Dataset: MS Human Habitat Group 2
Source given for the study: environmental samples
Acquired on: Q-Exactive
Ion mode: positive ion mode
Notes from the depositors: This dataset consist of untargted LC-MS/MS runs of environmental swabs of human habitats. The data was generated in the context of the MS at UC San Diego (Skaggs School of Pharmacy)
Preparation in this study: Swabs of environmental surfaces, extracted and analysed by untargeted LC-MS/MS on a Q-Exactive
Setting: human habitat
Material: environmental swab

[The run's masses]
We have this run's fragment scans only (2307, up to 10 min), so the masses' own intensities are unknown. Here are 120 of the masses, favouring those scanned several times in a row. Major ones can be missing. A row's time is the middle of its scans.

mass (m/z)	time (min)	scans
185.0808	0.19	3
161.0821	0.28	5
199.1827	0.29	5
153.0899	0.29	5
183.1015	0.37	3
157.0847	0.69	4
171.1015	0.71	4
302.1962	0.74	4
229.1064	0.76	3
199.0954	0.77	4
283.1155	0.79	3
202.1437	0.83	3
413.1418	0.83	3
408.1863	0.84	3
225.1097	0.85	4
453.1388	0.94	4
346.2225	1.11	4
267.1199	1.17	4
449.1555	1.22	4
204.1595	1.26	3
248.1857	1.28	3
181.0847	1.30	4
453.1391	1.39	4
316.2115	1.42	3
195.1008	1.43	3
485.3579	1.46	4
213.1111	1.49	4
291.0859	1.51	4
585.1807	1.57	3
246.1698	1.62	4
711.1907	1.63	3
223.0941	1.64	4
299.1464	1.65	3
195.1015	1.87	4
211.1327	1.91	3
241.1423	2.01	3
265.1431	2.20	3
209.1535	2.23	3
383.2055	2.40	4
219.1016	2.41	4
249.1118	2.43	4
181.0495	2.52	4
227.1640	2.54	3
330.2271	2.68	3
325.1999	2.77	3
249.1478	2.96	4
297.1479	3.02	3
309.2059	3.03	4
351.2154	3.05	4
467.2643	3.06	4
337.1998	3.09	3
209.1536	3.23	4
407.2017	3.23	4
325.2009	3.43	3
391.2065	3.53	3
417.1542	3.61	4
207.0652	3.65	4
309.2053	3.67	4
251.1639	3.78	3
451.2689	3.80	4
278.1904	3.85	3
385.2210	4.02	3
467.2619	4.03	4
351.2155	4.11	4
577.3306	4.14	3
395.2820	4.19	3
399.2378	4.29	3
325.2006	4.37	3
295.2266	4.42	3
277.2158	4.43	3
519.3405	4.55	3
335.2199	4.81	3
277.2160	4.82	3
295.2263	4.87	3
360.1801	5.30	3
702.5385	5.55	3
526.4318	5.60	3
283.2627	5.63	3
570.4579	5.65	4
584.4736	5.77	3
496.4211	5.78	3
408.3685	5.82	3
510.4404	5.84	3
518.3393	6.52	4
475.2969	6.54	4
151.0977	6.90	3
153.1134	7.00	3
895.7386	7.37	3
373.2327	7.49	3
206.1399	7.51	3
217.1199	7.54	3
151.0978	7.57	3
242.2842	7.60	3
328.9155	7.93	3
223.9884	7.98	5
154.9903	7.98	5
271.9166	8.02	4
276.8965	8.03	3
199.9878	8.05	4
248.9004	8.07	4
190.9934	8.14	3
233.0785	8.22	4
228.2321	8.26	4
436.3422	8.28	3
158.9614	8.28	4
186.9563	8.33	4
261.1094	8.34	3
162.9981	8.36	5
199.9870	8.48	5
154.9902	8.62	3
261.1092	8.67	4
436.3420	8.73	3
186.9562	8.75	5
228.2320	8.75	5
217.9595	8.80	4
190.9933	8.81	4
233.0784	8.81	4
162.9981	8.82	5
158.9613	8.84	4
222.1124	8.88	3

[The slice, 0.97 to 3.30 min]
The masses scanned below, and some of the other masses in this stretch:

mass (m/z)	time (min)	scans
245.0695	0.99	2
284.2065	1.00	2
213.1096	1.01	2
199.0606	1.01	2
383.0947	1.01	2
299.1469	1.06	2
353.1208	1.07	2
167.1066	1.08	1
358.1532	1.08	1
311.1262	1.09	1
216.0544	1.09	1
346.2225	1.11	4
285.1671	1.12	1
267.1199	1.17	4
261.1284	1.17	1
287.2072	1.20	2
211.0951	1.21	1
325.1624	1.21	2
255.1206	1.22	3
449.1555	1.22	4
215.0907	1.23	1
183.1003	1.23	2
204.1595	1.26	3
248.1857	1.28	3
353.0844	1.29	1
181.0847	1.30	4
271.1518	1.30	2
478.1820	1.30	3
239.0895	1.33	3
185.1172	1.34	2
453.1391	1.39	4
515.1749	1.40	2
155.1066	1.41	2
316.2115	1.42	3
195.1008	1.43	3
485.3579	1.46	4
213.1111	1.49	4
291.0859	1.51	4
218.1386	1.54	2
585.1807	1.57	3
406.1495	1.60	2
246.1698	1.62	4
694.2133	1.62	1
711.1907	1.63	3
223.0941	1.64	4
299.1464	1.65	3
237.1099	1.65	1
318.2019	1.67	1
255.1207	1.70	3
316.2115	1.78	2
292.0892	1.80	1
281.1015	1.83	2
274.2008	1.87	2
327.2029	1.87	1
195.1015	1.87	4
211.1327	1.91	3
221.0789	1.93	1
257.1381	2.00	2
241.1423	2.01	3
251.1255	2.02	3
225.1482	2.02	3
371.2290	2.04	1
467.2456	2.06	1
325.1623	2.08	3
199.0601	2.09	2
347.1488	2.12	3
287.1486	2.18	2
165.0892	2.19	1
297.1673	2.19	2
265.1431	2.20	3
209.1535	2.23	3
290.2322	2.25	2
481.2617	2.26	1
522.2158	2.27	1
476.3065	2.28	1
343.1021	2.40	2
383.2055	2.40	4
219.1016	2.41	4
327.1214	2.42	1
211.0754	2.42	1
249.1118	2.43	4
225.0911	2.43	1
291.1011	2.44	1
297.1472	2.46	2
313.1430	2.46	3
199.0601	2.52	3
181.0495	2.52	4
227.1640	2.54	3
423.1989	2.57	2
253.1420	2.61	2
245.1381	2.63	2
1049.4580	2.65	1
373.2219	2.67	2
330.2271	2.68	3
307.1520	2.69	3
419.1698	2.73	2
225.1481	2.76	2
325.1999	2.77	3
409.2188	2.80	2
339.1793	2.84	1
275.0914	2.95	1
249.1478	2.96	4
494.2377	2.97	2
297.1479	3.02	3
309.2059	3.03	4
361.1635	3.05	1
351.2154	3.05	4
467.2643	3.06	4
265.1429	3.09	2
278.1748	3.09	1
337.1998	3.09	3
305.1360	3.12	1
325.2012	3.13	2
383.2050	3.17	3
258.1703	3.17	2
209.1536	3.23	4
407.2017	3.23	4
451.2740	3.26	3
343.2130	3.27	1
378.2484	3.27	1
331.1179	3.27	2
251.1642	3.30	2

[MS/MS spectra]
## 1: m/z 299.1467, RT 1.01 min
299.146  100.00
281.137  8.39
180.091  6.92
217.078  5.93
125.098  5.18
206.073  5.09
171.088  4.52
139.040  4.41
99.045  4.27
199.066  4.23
Losses from the precursor: H2O to 281.137. Small ions: 171.088 C6H11N4O2+.

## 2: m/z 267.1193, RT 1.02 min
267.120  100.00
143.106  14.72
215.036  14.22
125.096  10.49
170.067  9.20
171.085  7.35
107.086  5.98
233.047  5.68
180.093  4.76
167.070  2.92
Tentative composition C12H20NaO5+. This scan alone may not settle the call.

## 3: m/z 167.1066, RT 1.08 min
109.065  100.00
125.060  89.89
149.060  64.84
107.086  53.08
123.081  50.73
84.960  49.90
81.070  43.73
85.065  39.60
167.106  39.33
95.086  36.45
C10H15O2+; most likely C10H14O2 as [M+H]+. No structure assigned. (p = 0.82).
Peak assignments: 81.070: C6H9+ (C4H6O2 lost); 85.065: C5H9O+ (C5H6O lost); 95.086: C7H11+ (C3H4O2 lost); 107.086: C8H11+ (C2H4O2 lost); 109.065: C7H9O+ (C3H6O lost); 125.060: C7H9O2+ (C3H6 lost); 167.106: C10H15O2+ (precursor)

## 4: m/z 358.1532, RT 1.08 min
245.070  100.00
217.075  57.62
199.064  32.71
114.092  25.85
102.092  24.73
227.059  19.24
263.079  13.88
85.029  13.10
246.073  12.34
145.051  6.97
Small ions: 145.051 C7H5N4+, 114.092 C6H12NO+, 102.092 C5H12NO+, 85.029 C4H5O2+.

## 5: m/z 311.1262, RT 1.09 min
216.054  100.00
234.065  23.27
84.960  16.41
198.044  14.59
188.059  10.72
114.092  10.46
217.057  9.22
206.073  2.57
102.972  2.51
Small ions: 114.092 C6H12NO+. Tentative formulas, best first: C14H20ClN4O2+, score 0.08.

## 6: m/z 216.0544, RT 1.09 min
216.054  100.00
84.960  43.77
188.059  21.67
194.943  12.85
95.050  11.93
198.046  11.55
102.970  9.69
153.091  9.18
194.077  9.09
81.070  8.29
Losses from the precursor: CO to 188.059. Small ions: 95.050 C6H7O+, 81.070 C6H9+.

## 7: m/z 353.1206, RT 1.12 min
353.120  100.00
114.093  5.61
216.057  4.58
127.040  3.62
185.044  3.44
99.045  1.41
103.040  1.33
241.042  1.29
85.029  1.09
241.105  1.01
Tentative composition C15H22NaO8+. Another ion of the same compound would help confirm this.

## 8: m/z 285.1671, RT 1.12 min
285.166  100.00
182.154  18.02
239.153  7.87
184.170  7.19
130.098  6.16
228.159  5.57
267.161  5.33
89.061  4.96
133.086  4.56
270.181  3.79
Small ions: 130.098 C5H12N3O+.

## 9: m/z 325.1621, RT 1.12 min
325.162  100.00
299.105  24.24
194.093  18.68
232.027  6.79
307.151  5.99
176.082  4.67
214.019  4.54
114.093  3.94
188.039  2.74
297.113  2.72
Tentative composition C15H26NaO6+. The call may need more than this one scan.

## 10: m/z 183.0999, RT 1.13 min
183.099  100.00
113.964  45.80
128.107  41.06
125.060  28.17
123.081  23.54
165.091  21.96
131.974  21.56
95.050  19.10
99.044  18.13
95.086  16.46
Losses from the precursor: H2O to 165.091. Small ions: 125.060 C7H9O2+.

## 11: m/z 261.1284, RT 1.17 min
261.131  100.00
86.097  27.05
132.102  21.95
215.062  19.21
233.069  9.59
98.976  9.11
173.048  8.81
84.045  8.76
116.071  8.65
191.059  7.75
Small ions: 132.102 C6H14NO2+, 116.071 C5H10NO2+, 86.097 C5H12N+, 84.045 C4H6NO+.

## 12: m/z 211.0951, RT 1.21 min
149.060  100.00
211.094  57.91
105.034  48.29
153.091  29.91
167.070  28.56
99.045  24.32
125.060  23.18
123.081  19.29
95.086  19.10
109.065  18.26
Small ions: 125.060 C7H9O2+, 109.065 C7H9O+, 99.045 C5H7O2+, 95.086 C7H11+.

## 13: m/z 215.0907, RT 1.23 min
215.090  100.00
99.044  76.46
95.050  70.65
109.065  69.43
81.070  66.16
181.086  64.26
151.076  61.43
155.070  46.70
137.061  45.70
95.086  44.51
Losses from the precursor: C2H4O2 to 155.070, CH2O2 + H2O to 151.076. Tentative formulas, best first: C10H15O5+, score 0.87. If right, neutral C10H14O5, [M+H]+. Under C10H15O5+: fragments: 155.070 C8H11O3+, 151.076 C9H11O2+, 137.061 C8H9O2+, 109.065 C7H9O+, 99.044 C5H7O2+, 95.086 C7H11+, 95.050 C6H7O+, 81.070 C6H9+.

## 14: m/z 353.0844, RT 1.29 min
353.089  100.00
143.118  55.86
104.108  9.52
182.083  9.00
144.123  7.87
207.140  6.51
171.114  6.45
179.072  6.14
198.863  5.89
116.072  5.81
Small ions: 104.108 C5H14NO+.

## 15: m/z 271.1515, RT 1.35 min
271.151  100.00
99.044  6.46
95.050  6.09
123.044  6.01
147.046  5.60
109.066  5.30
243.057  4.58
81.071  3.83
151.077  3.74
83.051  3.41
Unknown.

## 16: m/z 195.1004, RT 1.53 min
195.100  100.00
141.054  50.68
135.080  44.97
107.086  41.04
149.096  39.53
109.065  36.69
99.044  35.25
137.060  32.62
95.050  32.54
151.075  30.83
Small ions: 109.065 C7H9O+, 107.086 C8H11+, 99.044 C5H7O2+, 95.050 C6H7O+.

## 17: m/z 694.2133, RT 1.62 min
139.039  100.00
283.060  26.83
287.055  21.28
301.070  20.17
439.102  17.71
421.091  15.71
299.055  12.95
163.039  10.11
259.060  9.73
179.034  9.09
Tentative formulas, best first: C35H36NO14+, score 0.45.

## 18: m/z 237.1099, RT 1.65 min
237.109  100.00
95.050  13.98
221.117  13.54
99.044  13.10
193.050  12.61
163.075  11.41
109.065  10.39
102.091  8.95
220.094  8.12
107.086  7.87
Tentative composition C11H18NaO4+. The call may need more than this one scan. (p = 0.67).
Peak assignments: 95.050: C6H7O+; 99.044: C5H7O2+; 107.086: C8H11+; 109.065: C7H9O+; 163.075: C10H11O2+; 237.109: C11H18NaO4+ (precursor)

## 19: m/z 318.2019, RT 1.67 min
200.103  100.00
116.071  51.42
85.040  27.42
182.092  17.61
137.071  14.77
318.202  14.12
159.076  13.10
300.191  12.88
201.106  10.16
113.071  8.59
Tentative composition C14H28N3O5+. (p = 0.61).
Peak assignments: 85.040: C3H5N2O+; 113.071: C5H9N2O+; 116.071: C5H10NO2+; 137.071: C7H9N2O+; 159.076: C6H11N2O3+; 200.103: C8H14N3O3+; 300.191: C14H26N3O4+ (H2O lost); 318.202: C14H28N3O5+ (precursor)

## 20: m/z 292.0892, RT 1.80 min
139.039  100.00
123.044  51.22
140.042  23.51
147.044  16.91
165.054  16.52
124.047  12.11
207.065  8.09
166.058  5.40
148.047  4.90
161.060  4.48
[M+H]+ of C15H14O6; best candidate, uncertain: epicatechin, Oc1cc(O)c2c(c1)OC(c1ccc(O)c(O)c1)C(O)C2. The selected precursor is its M+1 isotope peak. (p = 0.69)

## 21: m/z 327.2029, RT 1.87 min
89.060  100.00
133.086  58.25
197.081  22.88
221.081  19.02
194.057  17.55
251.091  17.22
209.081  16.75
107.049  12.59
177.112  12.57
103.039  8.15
[M+H]+ of C14H30O8; best candidate, uncertain: heptaethylene glycol, OCCOCCOCCOCCOCCOCCOCCO. This scan alone may not settle the call. (p = 0.61).
Possible structures for C14H30O8 [M+H]+ (probability): 0.61 heptaethylene glycol, OCCOCCOCCOCCOCCOCCOCCO; 0.39 none of these
Peak assignments: 89.060: C4H9O2+; 103.039: C4H7O3+; 107.049: C7H7O+; 177.112: C8H17O4+

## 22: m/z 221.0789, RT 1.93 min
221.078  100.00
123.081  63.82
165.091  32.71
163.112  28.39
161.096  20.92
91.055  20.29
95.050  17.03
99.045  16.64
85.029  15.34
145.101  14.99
C10H14NaO4+; most likely C10H14O4 as [M+Na]+. No structure assigned. (p = 0.80).
Possible structures for C10H14O4 [M+Na]+ (probability): 0.08 Guaifenesin, COc1ccccc1OCC(O)CO; 0.05 Stagonolide d, CC1OC(=O)CCC(O)C=CC2OC12; 0.87 none of these
Peak assignments: 85.029: C4H5O2+; 91.055: C7H7+; 95.050: C6H7O+; 99.045: C5H7O2+; 221.078: C10H14NaO4+ (precursor)

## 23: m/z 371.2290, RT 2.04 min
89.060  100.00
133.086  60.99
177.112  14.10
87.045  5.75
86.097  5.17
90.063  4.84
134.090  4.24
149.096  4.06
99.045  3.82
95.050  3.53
[M+H]+ of C16H34O9, probably Octaethylene glycol, OCCOCCOCCOCCOCCOCCOCCOCCO. (p = 0.89).
Possible structures for C16H34O9 [M+H]+ (probability): 0.89 Octaethylene glycol, OCCOCCOCCOCCOCCOCCOCCOCCO; 0.11 none of these
Peak assignments: 87.045: C4H7O2+; 89.060: C4H9O2+ (*CCOCCO); 177.112: C8H17O4+ (*CCOCCOCCOCCO)

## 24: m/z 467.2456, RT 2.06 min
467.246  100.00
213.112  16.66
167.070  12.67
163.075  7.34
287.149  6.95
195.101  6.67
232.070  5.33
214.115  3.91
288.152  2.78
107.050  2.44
C19H40NaO11+; most likely C19H40O11 as [M+Na]+. No structure assigned. Another ion of the same compound would help confirm this. (p = 0.88).
Peak assignments: 107.050: C7H7O+; 163.075: C10H11O2+; 167.070: C9H11O3+; 195.101: C11H15O3+; 213.112: C11H17O4+; 467.246: C19H40NaO11+ (precursor)

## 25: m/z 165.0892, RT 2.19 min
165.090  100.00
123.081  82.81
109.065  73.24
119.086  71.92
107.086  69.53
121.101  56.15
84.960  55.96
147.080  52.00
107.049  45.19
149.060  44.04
Small ions: 119.086 C9H11+, 109.065 C7H9O+, 107.049 C7H7O+.

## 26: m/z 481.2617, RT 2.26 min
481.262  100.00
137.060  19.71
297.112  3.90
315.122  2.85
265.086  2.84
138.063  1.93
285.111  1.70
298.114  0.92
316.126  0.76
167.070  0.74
[M+Na]+ of C20H42O11; probably decaethylene glycol, OCCOCCOCCOCCOCCOCCOCCOCCOCCOCCO or a near isomer. Another ion of the same compound would help confirm this. (p = 0.76).
Peak assignments: 137.060: C8H9O2+; 481.262: C20H42NaO11+ (precursor)

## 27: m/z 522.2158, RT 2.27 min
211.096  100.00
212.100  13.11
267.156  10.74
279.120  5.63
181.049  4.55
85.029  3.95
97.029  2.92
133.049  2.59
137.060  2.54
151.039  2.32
Tentative composition C22H36NO13+. (p = 0.53).
Peak assignments: 181.049: C9H9O4+; 211.096: C11H15O4+

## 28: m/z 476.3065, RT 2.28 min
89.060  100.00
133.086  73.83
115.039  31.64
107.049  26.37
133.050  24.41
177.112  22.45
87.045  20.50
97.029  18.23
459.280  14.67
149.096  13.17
Comes out with scan 26, and the two masses fit one molecule, C20H42O11, as [M+Na]+ there and [M+NH4]+ here. [M+NH4]+ of C20H42O11; best candidate, uncertain: decaethylene glycol, OCCOCCOCCOCCOCCOCCOCCOCCOCCOCCO. (p = 0.52). Class: Organooxygen compounds.
Possible structures for C20H42O11 [M+NH4]+ (probability): 0.52 decaethylene glycol, OCCOCCOCCOCCOCCOCCOCCOCCOCCOCCO; 0.48 none of these
Peak assignments: 87.045: C4H7O2+; 89.060: C4H9O2+; 97.029: C5H5O2+; 107.049: C7H7O+; 115.039: C5H7O3+; 133.050: C5H9O4+; 177.112: C8H17O4+; 459.280: C20H43O11+ (NH3 lost)

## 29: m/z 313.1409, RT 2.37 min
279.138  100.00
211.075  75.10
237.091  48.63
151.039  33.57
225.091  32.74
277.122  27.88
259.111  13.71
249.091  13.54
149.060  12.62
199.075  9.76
Reads as metal adduct ion. (p = 0.61)

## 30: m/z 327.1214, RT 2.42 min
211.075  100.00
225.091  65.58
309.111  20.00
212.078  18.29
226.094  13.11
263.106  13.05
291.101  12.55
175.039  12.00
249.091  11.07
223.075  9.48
C19H19O5+; most likely C19H18O5 as [M+H]+. No structure assigned. (p = 0.87).
Possible structures for C19H18O5 [M+H]+ (probability): 0.11 O=C1CCc2ccc(O)c(c2)-c2cc(ccc2O)CCC(=O)C1O; 0.89 none of these
Peak assignments: 175.039: C10H7O3+; 211.075: C14H11O2+; 223.075: C15H11O2+; 225.091: C15H13O2+; 249.091: C17H13O2+ (C2H6O3 lost); 263.106: C18H15O2+ (CH2O2 + H2O lost); 291.101: C19H15O3+ (2 H2O lost); 309.111: C19H17O4+ (H2O lost)

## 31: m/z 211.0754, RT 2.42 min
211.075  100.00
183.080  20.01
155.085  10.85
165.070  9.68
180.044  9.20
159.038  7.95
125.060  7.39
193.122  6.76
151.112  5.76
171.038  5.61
Tentative composition C14H11O2+.

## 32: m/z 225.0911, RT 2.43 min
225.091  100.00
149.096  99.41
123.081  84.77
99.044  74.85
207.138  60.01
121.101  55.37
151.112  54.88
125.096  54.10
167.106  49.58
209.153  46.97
Tentative composition C15H13O2+. The call may need more than this one scan.

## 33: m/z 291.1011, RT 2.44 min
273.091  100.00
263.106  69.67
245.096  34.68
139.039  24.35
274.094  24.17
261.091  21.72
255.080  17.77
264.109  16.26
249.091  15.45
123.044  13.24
Comes out with scan 30, and the two masses fit one molecule, C19H18O5, as [M+H]+ there and [M+H-2H2O]+ here. Going by this scan only: Losses from the precursor: H2O to 273.091, CO to 263.106, CH2O to 261.091, CH2O2 to 245.096. Tentative formulas, best first: C19H15O3+, score 0.88; C11H19N2O5S+, score 0.12. Under C19H15O3+: assigned product ions: 273.091 C19H13O2+, 263.106 C18H15O2+, 261.091 C18H13O2+, 255.080 C19H11O+, 249.091 C17H13O2+, 245.096 C18H13O+, 139.039 C7H7O3+, 123.044 C7H7O2+.

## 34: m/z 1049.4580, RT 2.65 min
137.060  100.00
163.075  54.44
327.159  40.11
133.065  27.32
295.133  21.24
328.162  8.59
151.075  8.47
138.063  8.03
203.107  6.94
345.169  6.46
Tentative composition C52H73O22+. (p = 0.89).
Peak assignments: 133.065: C9H9O+; 137.060: C8H9O2+; 151.075: C9H11O2+; 163.075: C10H11O2+; 203.107: C13H15O2+; 295.133: C19H19O3+; 327.159: C20H23O4+; 345.169: C20H25O5+

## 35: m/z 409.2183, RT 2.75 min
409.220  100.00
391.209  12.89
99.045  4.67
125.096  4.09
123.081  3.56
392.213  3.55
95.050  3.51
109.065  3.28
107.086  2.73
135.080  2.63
C20H34NaO7+; most likely C20H34O7 as [M+Na]+. No structure assigned. (p = 0.86).
Peak assignments: 95.050: C6H7O+; 99.045: C5H7O2+; 107.086: C8H11+; 109.065: C7H9O+; 391.209: C20H32NaO6+ (H2O lost); 409.220: C20H34NaO7+ (precursor)

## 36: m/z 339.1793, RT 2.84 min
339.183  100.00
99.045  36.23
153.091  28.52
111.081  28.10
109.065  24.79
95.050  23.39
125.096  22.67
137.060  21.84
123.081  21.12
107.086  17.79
Tentative formulas, best first: C18H27O6+, score 0.69. Under C18H27O6+: assigned ions: 153.091 C9H13O2+, 137.060 C8H9O2+, 111.081 C7H11O+, 109.065 C7H9O+, 107.086 C8H11+, 99.045 C5H7O2+, 95.050 C6H7O+. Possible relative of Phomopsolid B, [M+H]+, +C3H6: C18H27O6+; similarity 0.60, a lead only.

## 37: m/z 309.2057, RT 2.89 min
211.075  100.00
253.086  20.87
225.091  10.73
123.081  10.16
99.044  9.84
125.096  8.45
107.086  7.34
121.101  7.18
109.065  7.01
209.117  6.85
C18H29O4+; most likely C18H28O4 as [M+H]+. No structure assigned. Much of the strong signal is not assigned to this ion.

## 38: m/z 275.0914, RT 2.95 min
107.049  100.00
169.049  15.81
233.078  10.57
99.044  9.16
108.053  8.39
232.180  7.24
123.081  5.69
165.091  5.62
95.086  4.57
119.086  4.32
[M+H]+ of C15H14O5, probably phloretin, O=C(CCc1ccc(O)cc1)c1c(O)cc(O)cc1O. (p = 0.84).
Possible structures for C15H14O5 [M+H]+ (probability): 0.84 phloretin, O=C(CCc1ccc(O)cc1)c1c(O)cc(O)cc1O; 0.16 none of these
Peak assignments: 95.086: C7H11+; 99.044: C5H7O2+; 107.049: C7H7O+ hydroxybenzyl; 119.086: C9H11+; 169.049: C8H9O4+ (*CC(=O)c1c(O)cc(O)cc1O)

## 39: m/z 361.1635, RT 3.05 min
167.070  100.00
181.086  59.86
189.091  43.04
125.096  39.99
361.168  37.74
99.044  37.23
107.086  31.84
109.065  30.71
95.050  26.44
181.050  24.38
Tentative composition C20H25O6+. This scan alone may not settle the call. (p = 0.86).
Peak assignments: 95.050: C6H7O+; 99.044: C5H7O2+; 107.086: C8H11+; 109.065: C7H9O+; 167.070: C9H11O3+; 181.050: C9H9O4+; 181.086: C10H13O3+; 189.091: C12H13O2+; 361.168: C20H25O6+ (precursor)

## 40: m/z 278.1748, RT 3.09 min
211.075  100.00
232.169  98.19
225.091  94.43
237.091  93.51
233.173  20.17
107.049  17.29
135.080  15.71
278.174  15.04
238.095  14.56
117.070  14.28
C16H24NO3+; most likely C16H23NO3 as [M+H]+. No structure assigned. Much of the strong signal is not assigned to this ion.

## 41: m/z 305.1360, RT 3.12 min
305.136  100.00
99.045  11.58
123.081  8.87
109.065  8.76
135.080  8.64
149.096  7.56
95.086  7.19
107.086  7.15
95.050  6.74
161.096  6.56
C15H22NaO5+; most likely C15H22O5 as [M+Na]+. No structure assigned. This scan alone may not settle the call. (p = 0.86).
Peak assignments: 95.050: C6H7O+; 95.086: C7H11+; 99.045: C5H7O2+; 107.086: C8H11+; 109.065: C7H9O+; 161.096: C11H13O+; 305.136: C15H22NaO5+ (precursor)

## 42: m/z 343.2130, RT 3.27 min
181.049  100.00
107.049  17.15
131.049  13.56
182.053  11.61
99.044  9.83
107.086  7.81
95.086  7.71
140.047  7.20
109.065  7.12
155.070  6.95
Tentative composition C18H31O6+. Another ion of the same compound would help confirm this. (p = 0.67).
Peak assignments: 95.086: C7H11+; 99.044: C5H7O2+; 107.049: C7H7O+; 107.086: C8H11+; 109.065: C7H9O+; 131.049: C9H7O+; 155.070: C8H11O3+; 181.049: C9H9O4+

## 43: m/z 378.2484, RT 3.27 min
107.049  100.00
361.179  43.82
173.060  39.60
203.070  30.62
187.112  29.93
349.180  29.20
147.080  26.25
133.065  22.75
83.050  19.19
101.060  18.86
C18H36NO7+; most likely C18H32O7 as [M+NH4]+. No structure assigned. This scan alone may not settle the call. (p = 0.87).
Peak assignments: 83.050: C5H7O+; 101.060: C5H9O2+; 107.049: C7H7O+; 133.065: C9H9O+; 147.080: C10H11O+; 173.060: C11H9O2+; 187.112: C13H15O+; 203.070: C12H11O3+

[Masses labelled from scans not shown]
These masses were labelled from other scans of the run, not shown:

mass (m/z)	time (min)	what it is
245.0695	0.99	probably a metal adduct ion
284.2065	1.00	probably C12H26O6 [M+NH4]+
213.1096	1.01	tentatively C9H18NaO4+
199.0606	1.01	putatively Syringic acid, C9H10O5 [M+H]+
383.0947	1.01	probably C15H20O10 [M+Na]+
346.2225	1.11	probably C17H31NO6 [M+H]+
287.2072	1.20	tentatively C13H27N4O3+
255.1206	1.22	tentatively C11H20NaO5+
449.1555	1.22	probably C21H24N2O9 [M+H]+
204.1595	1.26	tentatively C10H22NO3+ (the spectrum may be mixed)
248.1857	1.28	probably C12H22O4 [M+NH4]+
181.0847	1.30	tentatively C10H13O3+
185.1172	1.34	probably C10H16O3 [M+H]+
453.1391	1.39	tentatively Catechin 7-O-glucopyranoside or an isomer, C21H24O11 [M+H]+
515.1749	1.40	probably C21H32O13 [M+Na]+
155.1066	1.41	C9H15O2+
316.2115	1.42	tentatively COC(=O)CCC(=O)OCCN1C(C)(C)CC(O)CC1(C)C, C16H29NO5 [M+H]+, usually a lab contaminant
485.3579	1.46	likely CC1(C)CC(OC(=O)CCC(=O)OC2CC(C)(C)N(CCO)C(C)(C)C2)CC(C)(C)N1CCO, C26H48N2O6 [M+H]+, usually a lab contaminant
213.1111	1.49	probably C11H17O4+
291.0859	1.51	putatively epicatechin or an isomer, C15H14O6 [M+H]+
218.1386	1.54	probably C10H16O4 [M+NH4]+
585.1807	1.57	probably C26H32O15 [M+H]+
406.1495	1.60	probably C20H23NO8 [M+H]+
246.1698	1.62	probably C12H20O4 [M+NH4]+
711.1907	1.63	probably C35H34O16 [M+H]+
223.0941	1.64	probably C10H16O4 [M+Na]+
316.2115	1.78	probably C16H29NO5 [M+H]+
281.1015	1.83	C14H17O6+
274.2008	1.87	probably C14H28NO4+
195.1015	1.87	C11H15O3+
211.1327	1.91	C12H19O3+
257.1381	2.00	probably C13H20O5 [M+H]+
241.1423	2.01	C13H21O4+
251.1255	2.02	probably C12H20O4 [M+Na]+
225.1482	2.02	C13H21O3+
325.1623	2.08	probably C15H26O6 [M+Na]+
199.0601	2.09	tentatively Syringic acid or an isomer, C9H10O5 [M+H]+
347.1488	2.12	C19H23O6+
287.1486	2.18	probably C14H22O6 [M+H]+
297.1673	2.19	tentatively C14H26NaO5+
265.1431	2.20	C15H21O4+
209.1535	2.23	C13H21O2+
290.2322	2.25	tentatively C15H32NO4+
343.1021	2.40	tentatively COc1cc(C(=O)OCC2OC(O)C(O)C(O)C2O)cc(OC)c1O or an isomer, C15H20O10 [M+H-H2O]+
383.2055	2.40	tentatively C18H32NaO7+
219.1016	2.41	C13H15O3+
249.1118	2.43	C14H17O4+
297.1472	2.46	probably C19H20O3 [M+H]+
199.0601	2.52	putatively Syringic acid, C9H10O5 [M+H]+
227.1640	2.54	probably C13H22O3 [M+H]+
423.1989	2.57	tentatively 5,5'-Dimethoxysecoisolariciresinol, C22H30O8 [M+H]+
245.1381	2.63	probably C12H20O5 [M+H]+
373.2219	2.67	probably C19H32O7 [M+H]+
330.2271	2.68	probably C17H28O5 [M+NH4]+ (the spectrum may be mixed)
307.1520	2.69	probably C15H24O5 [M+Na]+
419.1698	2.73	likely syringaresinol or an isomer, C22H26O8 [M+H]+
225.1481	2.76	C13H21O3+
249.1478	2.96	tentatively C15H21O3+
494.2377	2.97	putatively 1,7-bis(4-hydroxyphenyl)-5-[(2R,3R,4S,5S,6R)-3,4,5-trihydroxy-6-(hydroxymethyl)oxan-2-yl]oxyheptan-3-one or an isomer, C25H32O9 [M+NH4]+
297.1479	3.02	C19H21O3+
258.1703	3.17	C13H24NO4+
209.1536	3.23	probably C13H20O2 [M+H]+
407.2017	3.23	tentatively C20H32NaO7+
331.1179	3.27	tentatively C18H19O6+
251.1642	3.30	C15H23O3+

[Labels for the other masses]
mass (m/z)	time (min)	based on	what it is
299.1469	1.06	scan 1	unlabelled
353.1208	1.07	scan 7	tentatively C15H22NaO8+
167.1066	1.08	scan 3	probably C10H14O2 [M+H]+
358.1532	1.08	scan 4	unlabelled
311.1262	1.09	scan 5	unlabelled
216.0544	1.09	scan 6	unlabelled
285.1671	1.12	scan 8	unlabelled
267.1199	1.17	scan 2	tentatively C12H20NaO5+
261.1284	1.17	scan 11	unlabelled
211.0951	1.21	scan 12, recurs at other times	unlabelled (perhaps background, or a peak's tail)
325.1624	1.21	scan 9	tentatively C15H26NaO6+
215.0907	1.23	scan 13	unlabelled
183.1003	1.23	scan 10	unlabelled
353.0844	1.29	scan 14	unlabelled
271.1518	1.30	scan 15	unlabelled
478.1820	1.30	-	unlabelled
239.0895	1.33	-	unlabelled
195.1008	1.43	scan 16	unlabelled
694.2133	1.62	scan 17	unlabelled
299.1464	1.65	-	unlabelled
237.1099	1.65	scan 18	tentatively C11H18NaO4+
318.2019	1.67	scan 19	tentatively C14H28N3O5+
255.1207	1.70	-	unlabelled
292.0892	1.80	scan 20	perhaps an isotope peak of C15H15O6+
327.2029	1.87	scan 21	tentatively heptaethylene glycol, C14H30O8 [M+H]+, usually a lab contaminant
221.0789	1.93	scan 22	probably C10H14O4 [M+Na]+
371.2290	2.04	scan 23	likely Octaethylene glycol, C16H34O9 [M+H]+, usually a lab contaminant
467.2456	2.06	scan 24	probably C19H40O11 [M+Na]+
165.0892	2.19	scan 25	unlabelled
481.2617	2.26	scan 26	likely decaethylene glycol or an isomer, C20H42O11 [M+Na]+, usually a lab contaminant
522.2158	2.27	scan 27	tentatively C22H36NO13+
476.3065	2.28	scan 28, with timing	probably [M+NH4]+ of the molecule that gives 481.2617 (likely decaethylene glycol or an isomer), usually a lab contaminant
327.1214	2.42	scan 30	probably C19H18O5 [M+H]+
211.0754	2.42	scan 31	tentatively C14H11O2+
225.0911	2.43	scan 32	tentatively C15H13O2+
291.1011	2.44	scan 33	unlabelled
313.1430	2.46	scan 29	probably a metal adduct ion
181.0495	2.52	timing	probably [M+H-H2O]+ of the molecule that gives 199.0601 (putatively Syringic acid)
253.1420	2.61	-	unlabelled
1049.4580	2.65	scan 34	tentatively C52H73O22+
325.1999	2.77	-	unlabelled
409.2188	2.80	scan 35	probably C20H34O7 [M+Na]+
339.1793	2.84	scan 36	unlabelled
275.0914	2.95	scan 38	likely phloretin, C15H14O5 [M+H]+
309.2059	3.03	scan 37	probably C18H28O4 [M+H]+ (the spectrum may be mixed)
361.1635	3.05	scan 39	tentatively C20H25O6+
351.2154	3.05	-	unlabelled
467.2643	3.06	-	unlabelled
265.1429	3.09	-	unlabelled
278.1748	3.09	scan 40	probably C16H23NO3 [M+H]+ (the spectrum may be mixed)
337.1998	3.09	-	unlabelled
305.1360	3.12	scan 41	probably C15H22O5 [M+Na]+
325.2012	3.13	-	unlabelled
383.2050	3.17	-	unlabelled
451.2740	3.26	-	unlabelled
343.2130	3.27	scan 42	tentatively C18H31O6+
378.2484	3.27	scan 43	probably C18H32O7 [M+NH4]+

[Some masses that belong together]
- At 2.26 min, 2 masses probably come from one molecule, likely decaethylene glycol or an isomer (C20H42O11), usually a lab contaminant: 481.2617 [M+Na]+ and 476.3065 [M+NH4]+.
- At 2.52 min, 2 masses probably come from one molecule, putatively Syringic acid (C9H10O5): 199.0601 [M+H]+ and 181.0495 [M+H-H2O]+.